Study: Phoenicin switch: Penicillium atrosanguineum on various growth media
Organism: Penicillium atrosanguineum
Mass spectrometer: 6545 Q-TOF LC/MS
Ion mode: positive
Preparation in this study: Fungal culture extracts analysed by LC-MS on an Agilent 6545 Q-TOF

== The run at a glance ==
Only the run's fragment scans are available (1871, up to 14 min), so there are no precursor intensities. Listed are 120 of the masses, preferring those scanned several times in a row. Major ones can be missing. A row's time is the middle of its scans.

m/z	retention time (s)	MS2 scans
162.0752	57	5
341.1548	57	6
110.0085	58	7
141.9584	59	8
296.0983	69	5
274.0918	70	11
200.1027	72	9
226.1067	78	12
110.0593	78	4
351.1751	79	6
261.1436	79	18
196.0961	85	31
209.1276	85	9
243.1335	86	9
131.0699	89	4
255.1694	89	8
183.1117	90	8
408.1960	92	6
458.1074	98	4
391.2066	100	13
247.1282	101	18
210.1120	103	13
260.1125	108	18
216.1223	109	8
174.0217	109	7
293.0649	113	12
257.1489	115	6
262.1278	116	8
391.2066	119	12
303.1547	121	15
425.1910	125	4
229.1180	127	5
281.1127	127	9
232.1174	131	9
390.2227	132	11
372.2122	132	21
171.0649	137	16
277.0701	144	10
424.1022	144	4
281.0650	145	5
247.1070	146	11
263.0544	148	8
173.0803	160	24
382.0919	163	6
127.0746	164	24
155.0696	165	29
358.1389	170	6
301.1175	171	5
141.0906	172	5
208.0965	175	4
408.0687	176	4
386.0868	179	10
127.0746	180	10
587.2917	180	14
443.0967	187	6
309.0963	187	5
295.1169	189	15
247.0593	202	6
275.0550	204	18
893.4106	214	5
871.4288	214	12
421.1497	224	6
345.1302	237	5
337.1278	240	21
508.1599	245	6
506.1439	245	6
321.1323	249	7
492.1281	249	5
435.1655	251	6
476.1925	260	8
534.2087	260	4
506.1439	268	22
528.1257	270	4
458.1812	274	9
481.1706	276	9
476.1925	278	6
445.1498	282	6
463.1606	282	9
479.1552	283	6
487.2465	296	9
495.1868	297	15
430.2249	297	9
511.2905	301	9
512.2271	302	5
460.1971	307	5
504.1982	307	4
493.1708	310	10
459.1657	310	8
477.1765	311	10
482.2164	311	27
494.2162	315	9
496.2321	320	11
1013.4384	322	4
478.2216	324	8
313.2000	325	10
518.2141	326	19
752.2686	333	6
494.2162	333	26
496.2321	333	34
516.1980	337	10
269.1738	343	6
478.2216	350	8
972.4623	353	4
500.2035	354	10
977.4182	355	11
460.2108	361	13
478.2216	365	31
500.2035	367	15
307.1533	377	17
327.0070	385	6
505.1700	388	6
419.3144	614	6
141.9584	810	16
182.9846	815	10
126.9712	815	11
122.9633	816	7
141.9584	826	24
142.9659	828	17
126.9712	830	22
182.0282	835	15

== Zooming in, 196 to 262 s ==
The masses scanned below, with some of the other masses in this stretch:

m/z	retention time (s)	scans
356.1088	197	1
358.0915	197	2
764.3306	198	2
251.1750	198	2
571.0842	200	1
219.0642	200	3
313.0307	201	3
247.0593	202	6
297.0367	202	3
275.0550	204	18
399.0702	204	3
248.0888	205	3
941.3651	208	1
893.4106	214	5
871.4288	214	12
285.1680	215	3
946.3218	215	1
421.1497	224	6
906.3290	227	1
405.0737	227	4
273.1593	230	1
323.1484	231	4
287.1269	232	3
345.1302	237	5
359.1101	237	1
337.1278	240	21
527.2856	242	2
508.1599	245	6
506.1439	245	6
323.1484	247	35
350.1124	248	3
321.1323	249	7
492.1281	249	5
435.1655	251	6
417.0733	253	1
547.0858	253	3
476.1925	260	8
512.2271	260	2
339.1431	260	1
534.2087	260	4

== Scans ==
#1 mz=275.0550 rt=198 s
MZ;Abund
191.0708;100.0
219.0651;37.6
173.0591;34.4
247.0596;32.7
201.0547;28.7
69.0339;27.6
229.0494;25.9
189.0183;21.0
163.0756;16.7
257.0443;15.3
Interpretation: Reads as metal adduct ion.

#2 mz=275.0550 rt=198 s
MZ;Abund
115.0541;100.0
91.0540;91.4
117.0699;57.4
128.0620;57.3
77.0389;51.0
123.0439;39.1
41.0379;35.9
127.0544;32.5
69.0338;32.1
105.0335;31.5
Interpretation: Ion formula probably C14H11O6+.
Peak assignments: m/z 41.0379 C3H5+ | m/z 69.0338 C4H5O+ | m/z 77.0389 C6H5+ | m/z 91.0540 C7H7+ | m/z 105.0335 C7H5O+ | m/z 115.0541 C9H7+ | m/z 123.0439 C7H7O2+ | m/z 127.0544 C10H7+ | m/z 128.0620 C10H8+•

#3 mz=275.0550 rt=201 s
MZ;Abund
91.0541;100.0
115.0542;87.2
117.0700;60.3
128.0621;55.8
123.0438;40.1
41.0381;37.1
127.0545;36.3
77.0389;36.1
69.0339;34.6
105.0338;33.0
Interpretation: Ion formula probably C14H11O6+.
Peak assignments: m/z 41.0381 C3H5+ | m/z 69.0339 C4H5O+ | m/z 77.0389 C6H5+ | m/z 91.0541 C7H7+ | m/z 105.0338 C7H5O+ | m/z 115.0542 C9H7+ | m/z 123.0438 C7H7O2+ | m/z 127.0545 C10H7+ | m/z 128.0621 C10H8+•

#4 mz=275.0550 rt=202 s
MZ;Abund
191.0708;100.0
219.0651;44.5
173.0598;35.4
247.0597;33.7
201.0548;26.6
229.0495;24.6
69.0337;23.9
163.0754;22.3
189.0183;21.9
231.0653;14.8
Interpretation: Reads as metal adduct ion.

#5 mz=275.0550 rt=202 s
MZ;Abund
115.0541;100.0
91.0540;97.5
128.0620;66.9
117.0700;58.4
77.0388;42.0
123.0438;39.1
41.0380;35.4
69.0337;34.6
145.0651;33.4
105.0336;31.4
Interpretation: Ion formula probably C14H11O6+.
Peak assignments: m/z 41.0380 C3H5+ | m/z 69.0337 C4H5O+ | m/z 77.0388 C6H5+ | m/z 91.0540 C7H7+ | m/z 105.0336 C7H5O+ | m/z 115.0541 C9H7+ | m/z 123.0438 C7H7O2+ | m/z 128.0620 C10H8+• | m/z 145.0651 C10H9O+

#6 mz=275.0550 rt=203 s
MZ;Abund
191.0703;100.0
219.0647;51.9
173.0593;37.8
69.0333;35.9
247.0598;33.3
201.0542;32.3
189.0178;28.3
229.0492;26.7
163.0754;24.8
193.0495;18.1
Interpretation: Reads as metal adduct ion.

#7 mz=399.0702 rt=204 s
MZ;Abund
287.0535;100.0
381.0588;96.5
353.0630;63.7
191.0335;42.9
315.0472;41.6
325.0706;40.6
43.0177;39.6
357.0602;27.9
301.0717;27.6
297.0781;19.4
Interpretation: Ion formula C20H15O9+; adduct and structure open.
Peak assignments: m/z 43.0177 C2H3O+ | m/z 191.0335 C10H7O4+ | m/z 287.0535 C15H11O6+ | m/z 301.0717 C16H13O6+ | m/z 315.0472 C16H11O7+ | m/z 325.0706 C18H13O6+ | m/z 353.0630 C19H13O7+ | m/z 357.0602 C18H13O8+ | m/z 381.0588 C20H13O8+

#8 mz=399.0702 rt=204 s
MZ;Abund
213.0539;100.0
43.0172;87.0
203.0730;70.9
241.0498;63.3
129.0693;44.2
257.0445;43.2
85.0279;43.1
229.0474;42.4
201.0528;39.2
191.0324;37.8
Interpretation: Ion formula probably C20H15O9+.
Peak assignments: m/z 43.0172 C2H3O+ | m/z 85.0279 C4H5O2+ | m/z 129.0693 C10H9+ | m/z 191.0324 C10H7O4+ | m/z 201.0528 C12H9O3+ | m/z 213.0539 C13H9O3+ | m/z 229.0474 C13H9O4+ | m/z 241.0498 C14H9O4+ | m/z 257.0445 C14H9O5+

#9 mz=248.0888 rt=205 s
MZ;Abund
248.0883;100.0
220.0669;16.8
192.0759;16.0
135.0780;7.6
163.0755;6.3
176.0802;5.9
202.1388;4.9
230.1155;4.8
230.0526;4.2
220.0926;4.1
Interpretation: Ion formula probably C11H15NNaO4+.
Peak assignments: m/z 135.0780 C7H12NaO+ | m/z 163.0755 C10H11O2+ | m/z 220.0926 C10H15NNaO3+ | m/z 248.0883 C11H15NNaO4+ precursor

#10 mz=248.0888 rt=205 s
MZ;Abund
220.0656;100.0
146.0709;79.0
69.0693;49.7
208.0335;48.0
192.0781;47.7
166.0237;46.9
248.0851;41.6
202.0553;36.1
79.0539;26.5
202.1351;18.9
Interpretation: By mass alone: 79.0539 C6H7+, 69.0693 C5H9+. No formula scored well. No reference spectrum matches.

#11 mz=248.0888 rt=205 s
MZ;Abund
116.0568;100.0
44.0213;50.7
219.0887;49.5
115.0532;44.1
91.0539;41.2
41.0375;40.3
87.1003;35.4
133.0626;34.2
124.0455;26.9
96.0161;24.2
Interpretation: By mass alone: 115.0532 C9H7+, 91.0539 C7H7+, 41.0375 C3H5+. Commonly read as 91.0539 (benzyl or tropylium), though other structures fit. No formula scored well. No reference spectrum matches.

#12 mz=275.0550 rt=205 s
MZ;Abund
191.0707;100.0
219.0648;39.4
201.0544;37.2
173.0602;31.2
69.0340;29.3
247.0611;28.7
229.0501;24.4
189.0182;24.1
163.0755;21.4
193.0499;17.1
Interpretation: Reads as metal adduct ion.

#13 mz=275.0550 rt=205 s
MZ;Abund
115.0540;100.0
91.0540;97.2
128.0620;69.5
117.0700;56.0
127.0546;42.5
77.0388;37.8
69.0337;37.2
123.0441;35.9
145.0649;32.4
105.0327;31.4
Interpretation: Ion formula probably C14H11O6+.
Peak assignments: m/z 69.0337 C4H5O+ | m/z 77.0388 C6H5+ | m/z 91.0540 C7H7+ | m/z 105.0327 C7H5O+ | m/z 115.0540 C9H7+ | m/z 123.0441 C7H7O2+ | m/z 127.0546 C10H7+ | m/z 128.0620 C10H8+• | m/z 145.0649 C10H9O+

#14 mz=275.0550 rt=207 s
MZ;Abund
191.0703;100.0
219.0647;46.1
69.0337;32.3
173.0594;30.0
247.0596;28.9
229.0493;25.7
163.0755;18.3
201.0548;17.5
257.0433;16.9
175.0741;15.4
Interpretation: Reads as metal adduct ion.

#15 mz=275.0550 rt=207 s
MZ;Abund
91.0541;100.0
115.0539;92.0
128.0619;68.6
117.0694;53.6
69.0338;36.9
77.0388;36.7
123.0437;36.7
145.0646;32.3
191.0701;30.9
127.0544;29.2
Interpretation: Ion formula probably C14H11O6+.
Peak assignments: m/z 69.0338 C4H5O+ | m/z 77.0388 C6H5+ | m/z 91.0541 C7H7+ | m/z 115.0539 C9H7+ | m/z 123.0437 C7H7O2+ | m/z 127.0544 C10H7+ | m/z 128.0619 C10H8+• | m/z 145.0646 C10H9O+ | m/z 191.0701 C11H11O3+

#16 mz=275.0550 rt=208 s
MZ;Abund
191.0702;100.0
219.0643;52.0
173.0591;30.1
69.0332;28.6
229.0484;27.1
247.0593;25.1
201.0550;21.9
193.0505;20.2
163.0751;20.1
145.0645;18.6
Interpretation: Reads as metal adduct ion.

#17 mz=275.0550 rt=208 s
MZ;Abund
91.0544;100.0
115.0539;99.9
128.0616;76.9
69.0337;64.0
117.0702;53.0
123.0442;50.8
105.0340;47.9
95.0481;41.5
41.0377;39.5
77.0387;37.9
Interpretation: Ion formula probably C14H11O6+.
Peak assignments: m/z 41.0377 C3H5+ | m/z 69.0337 C4H5O+ | m/z 77.0387 C6H5+ | m/z 91.0544 C7H7+ | m/z 95.0481 C6H7O+ | m/z 105.0340 C7H5O+ | m/z 115.0539 C9H7+ | m/z 123.0442 C7H7O2+ | m/z 128.0616 C10H8+•

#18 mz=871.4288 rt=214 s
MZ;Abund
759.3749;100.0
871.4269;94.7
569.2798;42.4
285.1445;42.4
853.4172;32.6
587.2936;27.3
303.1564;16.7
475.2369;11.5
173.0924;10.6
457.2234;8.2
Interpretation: Ion C39H63N6O16+, likely [M+H]+ of C39H62N6O16; structure open.
Peak assignments: m/z 173.0924 C7H13N2O3+ | m/z 853.4172 C39H61N6O15+ | m/z 871.4269 C39H63N6O16+ precursor
Chance of each structure for C39H62N6O16 [M+H]+: 22% CC(=O)NC(CCCN(O)C(=O)C=C(C)CCOC(=O)C(CCCN(O)C(=O)C=C(C)CCOC(=O)C(CCCN(O)C(=O)C=C(C)CCO)NC(C)=O)NC(C)=O)C(=O)O (in silico) | 78% none of these

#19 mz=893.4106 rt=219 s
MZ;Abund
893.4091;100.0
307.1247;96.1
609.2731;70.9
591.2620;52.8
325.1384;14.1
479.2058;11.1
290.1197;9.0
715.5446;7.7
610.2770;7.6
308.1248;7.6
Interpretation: Comes out with scan 18, and together they fit one molecule, C39H62N6O16, as [M+H]+ there and [M+Na]+ here. So this ion is probably C39H62N6NaO16+.
Chance of each structure for C39H62N6O16 [M+Na]+: 22% CC(=O)NC(CCCN(O)C(=O)C=C(C)CCOC(=O)C(CCCN(O)C(=O)C=C(C)CCOC(=O)C(CCCN(O)C(=O)C=C(C)CCO)NC(C)=O)NC(C)=O)C(=O)O (in silico) | 78% none of these

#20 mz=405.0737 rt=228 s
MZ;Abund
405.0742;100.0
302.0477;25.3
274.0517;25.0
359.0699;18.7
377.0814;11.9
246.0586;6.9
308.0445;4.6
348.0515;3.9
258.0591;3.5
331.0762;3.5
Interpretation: Losses from the precursor: CH2O2 to 359.0699. Candidate ion formulas, none certain: C18H17N2O7S+, score 0.76; C12H18N2NaO12+, score 0.12. If right, neutral C18H16N2O7S, [M+H]+. If C18H17N2O7S+: peaks explained: 377.0814 C17H17N2O6S+, 359.0699 C17H15N2O5S+, 348.0515 C16H14NO6S+, 302.0477 C15H12NO4S+, 274.0517 C14H12NO3S+. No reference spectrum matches.

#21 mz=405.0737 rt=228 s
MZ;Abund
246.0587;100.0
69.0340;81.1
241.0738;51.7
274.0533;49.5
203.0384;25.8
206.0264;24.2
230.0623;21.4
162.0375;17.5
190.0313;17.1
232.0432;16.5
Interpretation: By mass alone: 69.0340 C4H5O+. Candidate ion formulas, none certain: C18H17N2O7S+, score 0.40. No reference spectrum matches.

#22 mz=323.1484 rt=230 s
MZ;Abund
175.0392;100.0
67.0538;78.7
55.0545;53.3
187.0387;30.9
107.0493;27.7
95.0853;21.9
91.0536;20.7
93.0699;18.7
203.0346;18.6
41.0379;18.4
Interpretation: Reads as metal adduct ion.

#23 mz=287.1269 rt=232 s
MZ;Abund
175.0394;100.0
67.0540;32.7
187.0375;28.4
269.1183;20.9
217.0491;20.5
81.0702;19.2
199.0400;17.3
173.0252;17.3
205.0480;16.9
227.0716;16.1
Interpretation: Ion formula C17H19O4+; adduct and structure open.
Peak assignments: m/z 67.0540 C5H7+ | m/z 81.0702 C6H9+ | m/z 175.0394 C10H7O3+ | m/z 187.0375 C11H7O3+ | m/z 205.0480 C11H9O4+ | m/z 217.0491 C12H9O4+ | m/z 269.1183 C17H17O3+

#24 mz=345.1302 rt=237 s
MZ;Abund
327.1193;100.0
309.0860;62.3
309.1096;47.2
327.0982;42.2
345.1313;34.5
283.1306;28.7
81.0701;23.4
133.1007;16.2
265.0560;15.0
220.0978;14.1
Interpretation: Ion formula probably C17H22NaO6+.
Peak assignments: m/z 81.0701 C6H9+ | m/z 133.1007 C10H13+ | m/z 283.1306 C16H20NaO3+ | m/z 327.1193 C17H20NaO5+ | m/z 345.1313 C17H22NaO6+ precursor

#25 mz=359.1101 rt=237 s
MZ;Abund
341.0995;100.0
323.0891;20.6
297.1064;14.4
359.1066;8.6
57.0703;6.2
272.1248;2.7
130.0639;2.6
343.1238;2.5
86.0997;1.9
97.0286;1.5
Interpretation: Ion formula probably C17H20NaO7+.
Peak assignments: m/z 57.0703 C4H9+ | m/z 341.0995 C17H18NaO6+ | m/z 359.1066 C17H20NaO7+ precursor

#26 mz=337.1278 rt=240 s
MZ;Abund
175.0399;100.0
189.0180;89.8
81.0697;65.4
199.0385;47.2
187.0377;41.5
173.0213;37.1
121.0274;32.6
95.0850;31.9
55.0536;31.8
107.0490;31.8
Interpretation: Ion C17H21O7+, likely [M+H]+ of C17H20O7; structure open.
Peak assignments: m/z 55.0536 C4H7+ | m/z 81.0697 C6H9+ | m/z 95.0850 C7H11+ | m/z 107.0490 C7H7O+ | m/z 121.0274 C7H5O2+ | m/z 187.0377 C11H7O3+

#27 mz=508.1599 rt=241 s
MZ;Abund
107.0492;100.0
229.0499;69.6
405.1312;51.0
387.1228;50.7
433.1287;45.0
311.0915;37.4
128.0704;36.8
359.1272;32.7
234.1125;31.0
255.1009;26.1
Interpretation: Ion formula probably C27H26NO9+.
Peak assignments: m/z 107.0492 C7H7O+ | m/z 128.0704 C6H10NO2+ | m/z 229.0499 C13H9O4+ | m/z 234.1125 C13H16NO3+ | m/z 255.1009 C16H15O3+ | m/z 311.0915 C18H15O5+ | m/z 359.1272 C23H19O4+ | m/z 387.1228 C24H19O5+ | m/z 405.1312 C24H21O6+ | m/z 433.1287 C25H21O7+

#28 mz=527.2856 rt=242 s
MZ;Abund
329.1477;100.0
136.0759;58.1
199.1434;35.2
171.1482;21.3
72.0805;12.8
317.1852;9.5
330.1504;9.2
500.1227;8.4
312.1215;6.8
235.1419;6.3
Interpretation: Ion C28H39N4O6+, likely [M+H]+ of C28H38N4O6; structure open. Class: Polypeptides.
Peak assignments: m/z 72.0805 C4H10N+ | m/z 136.0759 C8H10NO+ | m/z 171.1482 C9H19N2O+ | m/z 199.1434 C10H19N2O2+ | m/z 235.1419 C13H19N2O2+ | m/z 312.1215 C18H18NO4+ | m/z 317.1852 C18H25N2O3+ | m/z 329.1477 C18H21N2O4+
Chance of each structure for C28H38N4O6 [M+H]+: 20% CC(C)C(N)C(=O)NC(C(=O)NC(Cc1ccc(O)cc1)C(=O)NC(Cc1ccccc1)C(=O)O)C(C)C (in silico) | 80% none of these

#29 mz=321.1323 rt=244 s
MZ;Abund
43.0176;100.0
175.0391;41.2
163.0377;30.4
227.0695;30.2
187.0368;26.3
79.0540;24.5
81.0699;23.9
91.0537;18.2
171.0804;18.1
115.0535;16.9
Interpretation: Ion formula probably C17H21O6+.
Peak assignments: m/z 43.0176 C2H3O+ | m/z 79.0540 C6H7+ | m/z 81.0699 C6H9+ | m/z 91.0537 C7H7+ | m/z 115.0535 C9H7+ | m/z 163.0377 C9H7O3+ | m/z 171.0804 C12H11O+ | m/z 175.0391 C10H7O3+ | m/z 227.0695 C14H11O3+

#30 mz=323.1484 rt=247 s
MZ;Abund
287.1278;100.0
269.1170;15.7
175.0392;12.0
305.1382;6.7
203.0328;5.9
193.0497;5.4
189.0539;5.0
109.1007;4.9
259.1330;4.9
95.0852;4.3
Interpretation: Ion C17H23O6+, likely [M+H]+ of C17H22O6; structure open.
Peak assignments: m/z 95.0852 C7H11+ | m/z 109.1007 C8H13+ | m/z 175.0392 C10H7O3+ | m/z 189.0539 C11H9O3+ | m/z 193.0497 C10H9O4+ | m/z 259.1330 C16H19O3+ | m/z 269.1170 C17H17O3+ | m/z 287.1278 C17H19O4+ | m/z 305.1382 C17H21O5+

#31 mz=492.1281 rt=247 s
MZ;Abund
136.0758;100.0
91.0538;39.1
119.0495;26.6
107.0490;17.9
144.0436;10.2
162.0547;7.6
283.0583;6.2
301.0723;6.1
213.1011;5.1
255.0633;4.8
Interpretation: Ion formula probably C26H22NO9+.
Peak assignments: m/z 91.0538 C7H7+ | m/z 107.0490 C7H7O+ | m/z 119.0495 C8H7O+ | m/z 136.0758 C8H10NO+ | m/z 144.0436 C9H6NO+ | m/z 162.0547 C9H8NO2+ | m/z 255.0633 C15H11O4+ | m/z 283.0583 C16H11O5+

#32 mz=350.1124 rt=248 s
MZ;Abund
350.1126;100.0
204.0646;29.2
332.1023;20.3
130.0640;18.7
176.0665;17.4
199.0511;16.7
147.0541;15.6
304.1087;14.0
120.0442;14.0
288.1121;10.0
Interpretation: Ion formula C19H16N3O4+; adduct and structure open.
Peak assignments: m/z 120.0442 C7H6NO+ | m/z 130.0640 C9H8N+ | m/z 147.0541 C8H7N2O+ | m/z 204.0646 C11H10NO3+ | m/z 288.1121 C18H14N3O+ | m/z 304.1087 C18H14N3O2+ | m/z 332.1023 C19H14N3O3+ | m/z 350.1126 C19H16N3O4+ precursor

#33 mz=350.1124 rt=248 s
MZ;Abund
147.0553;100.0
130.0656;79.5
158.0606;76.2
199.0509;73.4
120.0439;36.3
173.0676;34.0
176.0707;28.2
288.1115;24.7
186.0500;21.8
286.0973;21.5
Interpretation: Ion C19H16N3O4+, likely [M+H]+ of C19H15N3O4; structure open.
Peak assignments: m/z 120.0439 C7H6NO+ | m/z 130.0656 C9H8N+ | m/z 147.0553 C8H7N2O+ | m/z 158.0606 C10H8NO+ | m/z 176.0707 C10H10NO2+ | m/z 186.0500 C6H8N3O4+ | m/z 199.0509 C11H7N2O2+ | m/z 286.0973 C18H12N3O+ | m/z 288.1115 C18H14N3O+

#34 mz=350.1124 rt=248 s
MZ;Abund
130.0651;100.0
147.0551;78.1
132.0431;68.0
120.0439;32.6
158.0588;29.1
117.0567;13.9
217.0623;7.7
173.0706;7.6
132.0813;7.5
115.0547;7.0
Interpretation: Ion C19H16N3O4+, likely [M+H]+ of C19H15N3O4; structure open.
Peak assignments: m/z 115.0547 C9H7+ | m/z 117.0567 C8H7N+• | m/z 120.0439 C7H6NO+ | m/z 130.0651 C9H8N+ | m/z 132.0431 C8H6NO+ | m/z 132.0813 C9H10N+ | m/z 147.0551 C8H7N2O+ | m/z 158.0588 C10H8NO+ | m/z 173.0706 C10H9N2O+

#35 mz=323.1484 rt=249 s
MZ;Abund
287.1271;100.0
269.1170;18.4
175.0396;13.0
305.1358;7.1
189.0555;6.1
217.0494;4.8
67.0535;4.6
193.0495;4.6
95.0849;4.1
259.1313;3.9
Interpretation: Ion C17H23O6+, likely [M+H]+ of C17H22O6; structure open.
Peak assignments: m/z 67.0535 C5H7+ | m/z 95.0849 C7H11+ | m/z 175.0396 C10H7O3+ | m/z 193.0495 C10H9O4+ | m/z 269.1170 C17H17O3+ | m/z 287.1271 C17H19O4+ | m/z 305.1358 C17H21O5+

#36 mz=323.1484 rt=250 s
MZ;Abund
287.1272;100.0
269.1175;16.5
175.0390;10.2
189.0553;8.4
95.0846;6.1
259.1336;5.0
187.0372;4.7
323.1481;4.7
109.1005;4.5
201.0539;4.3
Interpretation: Ion C17H23O6+, likely [M+H]+ of C17H22O6; structure open.
Peak assignments: m/z 95.0846 C7H11+ | m/z 109.1005 C8H13+ | m/z 175.0390 C10H7O3+ | m/z 189.0553 C11H9O3+ | m/z 259.1336 C16H19O3+ | m/z 269.1175 C17H17O3+ | m/z 287.1272 C17H19O4+ | m/z 323.1481 C17H23O6+ precursor

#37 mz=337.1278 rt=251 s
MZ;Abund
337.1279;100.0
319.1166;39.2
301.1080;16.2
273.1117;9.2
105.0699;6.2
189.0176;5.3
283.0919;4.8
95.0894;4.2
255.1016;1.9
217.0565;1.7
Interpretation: Ion formula probably C17H21O7+.
Peak assignments: m/z 105.0699 C8H9+ | m/z 255.1016 C16H15O3+ | m/z 273.1117 C16H17O4+ | m/z 301.1080 C17H17O5+ | m/z 319.1166 C17H19O6+ | m/z 337.1279 C17H21O7+ precursor

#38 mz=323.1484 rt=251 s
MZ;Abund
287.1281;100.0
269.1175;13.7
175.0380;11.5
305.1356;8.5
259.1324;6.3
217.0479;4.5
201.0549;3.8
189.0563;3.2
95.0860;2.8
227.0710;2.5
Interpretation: Ion C17H23O6+, likely [M+H]+ of C17H22O6; structure open.
Peak assignments: m/z 175.0380 C10H7O3+ | m/z 259.1324 C16H19O3+ | m/z 269.1175 C17H17O3+ | m/z 287.1281 C17H19O4+ | m/z 305.1356 C17H21O5+

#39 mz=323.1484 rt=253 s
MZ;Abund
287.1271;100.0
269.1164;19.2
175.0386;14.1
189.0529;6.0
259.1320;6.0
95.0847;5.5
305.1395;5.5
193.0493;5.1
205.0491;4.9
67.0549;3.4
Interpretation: Ion C17H23O6+, likely [M+H]+ of C17H22O6; structure open.
Peak assignments: m/z 95.0847 C7H11+ | m/z 175.0386 C10H7O3+ | m/z 189.0529 C11H9O3+ | m/z 193.0493 C10H9O4+ | m/z 205.0491 C11H9O4+ | m/z 259.1320 C16H19O3+ | m/z 269.1164 C17H17O3+ | m/z 287.1271 C17H19O4+ | m/z 305.1395 C17H21O5+

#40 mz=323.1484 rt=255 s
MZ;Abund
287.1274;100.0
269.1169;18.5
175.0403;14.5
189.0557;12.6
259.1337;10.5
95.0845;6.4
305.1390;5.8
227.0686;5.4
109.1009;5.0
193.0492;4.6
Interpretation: Ion C17H23O6+, likely [M+H]+ of C17H22O6; structure open.
Peak assignments: m/z 95.0845 C7H11+ | m/z 109.1009 C8H13+ | m/z 193.0492 C10H9O4+ | m/z 227.0686 C14H11O3+ | m/z 259.1337 C16H19O3+ | m/z 269.1169 C17H17O3+ | m/z 287.1274 C17H19O4+ | m/z 305.1390 C17H21O5+

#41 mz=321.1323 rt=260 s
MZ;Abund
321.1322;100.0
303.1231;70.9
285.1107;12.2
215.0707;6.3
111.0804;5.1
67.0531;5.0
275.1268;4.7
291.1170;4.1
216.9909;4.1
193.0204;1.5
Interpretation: Ion C17H21O6+, likely [M+H]+ of C17H20O6; structure open.
Peak assignments: m/z 67.0531 C5H7+ | m/z 111.0804 C7H11O+ | m/z 215.0707 C13H11O3+ | m/z 275.1268 C16H19O4+ | m/z 285.1107 C17H17O4+ | m/z 303.1231 C17H19O5+ | m/z 321.1322 C17H21O6+ precursor
Chance of each structure for C17H20O6 [M+H]+: 21% CC(CO)C1CCC2=Cc3c(cc(CC(=O)O)oc3=O)OC2C1 | 20% mycophenolic acid, COc1c(C)c2c(c(O)c1CC=C(C)CCC(=O)O)C(=O)OC2 | 7% CC(=CCc1c(O)c2c(c(C)c1CO)COC2=O)CCC(=O)O | 52% none of these

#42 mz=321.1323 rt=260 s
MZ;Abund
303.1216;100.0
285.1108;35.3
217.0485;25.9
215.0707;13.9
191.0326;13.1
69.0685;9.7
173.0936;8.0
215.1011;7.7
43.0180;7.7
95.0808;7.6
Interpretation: Ion C17H21O6+, likely [M+H]+ of C17H20O6; structure open.
Peak assignments: m/z 43.0180 C2H3O+ | m/z 191.0326 C10H7O4+ | m/z 215.0707 C13H11O3+ | m/z 217.0485 C12H9O4+ | m/z 285.1108 C17H17O4+ | m/z 303.1216 C17H19O5+
Chance of each structure for C17H20O6 [M+H]+: 26% mycophenolic acid, COc1c(C)c2c(c(O)c1CC=C(C)CCC(=O)O)C(=O)OC2 | 4% Cavoxin, CCCC=CC=CC(=O)c1c(OC)cc(CO)c(C(=O)O)c1O | 70% none of these

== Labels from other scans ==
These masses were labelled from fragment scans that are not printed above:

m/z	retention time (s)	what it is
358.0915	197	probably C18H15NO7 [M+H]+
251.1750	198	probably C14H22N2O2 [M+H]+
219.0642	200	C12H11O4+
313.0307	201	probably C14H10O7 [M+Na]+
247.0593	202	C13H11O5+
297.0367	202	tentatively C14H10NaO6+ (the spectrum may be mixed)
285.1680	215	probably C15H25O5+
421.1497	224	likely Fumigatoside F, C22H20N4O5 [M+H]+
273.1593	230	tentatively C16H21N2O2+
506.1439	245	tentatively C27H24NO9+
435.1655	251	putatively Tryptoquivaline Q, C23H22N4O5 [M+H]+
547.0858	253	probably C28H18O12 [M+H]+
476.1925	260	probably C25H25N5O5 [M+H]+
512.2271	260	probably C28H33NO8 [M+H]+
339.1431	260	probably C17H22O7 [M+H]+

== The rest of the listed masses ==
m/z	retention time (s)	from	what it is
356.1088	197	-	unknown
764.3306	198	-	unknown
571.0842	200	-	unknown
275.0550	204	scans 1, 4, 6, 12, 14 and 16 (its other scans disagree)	probably a metal adduct ion
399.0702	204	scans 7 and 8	C20H15O9+
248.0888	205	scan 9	tentatively C11H15NNaO4+
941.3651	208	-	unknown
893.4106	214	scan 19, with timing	probably [M+Na]+ of the molecule that gives 871.4288 (C39H62N6O16)
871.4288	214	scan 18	probably C39H62N6O16 [M+H]+
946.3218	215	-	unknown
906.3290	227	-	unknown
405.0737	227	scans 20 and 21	unknown
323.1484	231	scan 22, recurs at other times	probably a metal adduct ion (perhaps background, or a peak's tail)
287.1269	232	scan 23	C17H19O4+
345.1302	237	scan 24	tentatively C17H22NaO6+
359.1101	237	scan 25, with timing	probably [M+Na]+ of the molecule that gives 337.1278 (C17H20O7)
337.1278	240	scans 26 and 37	probably C17H20O7 [M+H]+
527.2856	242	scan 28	probably C28H38N4O6 [M+H]+
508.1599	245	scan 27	tentatively C27H26NO9+
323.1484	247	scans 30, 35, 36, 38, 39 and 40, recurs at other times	probably C17H22O6 [M+H]+ (perhaps background, or a peak's tail)
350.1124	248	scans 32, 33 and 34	probably C19H15N3O4 [M+H]+
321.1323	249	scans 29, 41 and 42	probably C17H20O6 [M+H]+
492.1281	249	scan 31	tentatively C26H22NO9+
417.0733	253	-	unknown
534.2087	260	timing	probably [M+Na]+ of the molecule that gives 512.2271 (C28H33NO8)

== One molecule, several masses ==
- At 214 s, 2 masses probably come from one molecule, C39H62N6O16: 871.4288 [M+H]+ and 893.4106 [M+Na]+.
- At 240 s, 2 masses probably come from one molecule, C17H20O7: 337.1278 [M+H]+ and 359.1101 [M+Na]+.
- At 260 s, 2 masses probably come from one molecule, C28H33NO8: 512.2271 [M+H]+ and 534.2087 [M+Na]+.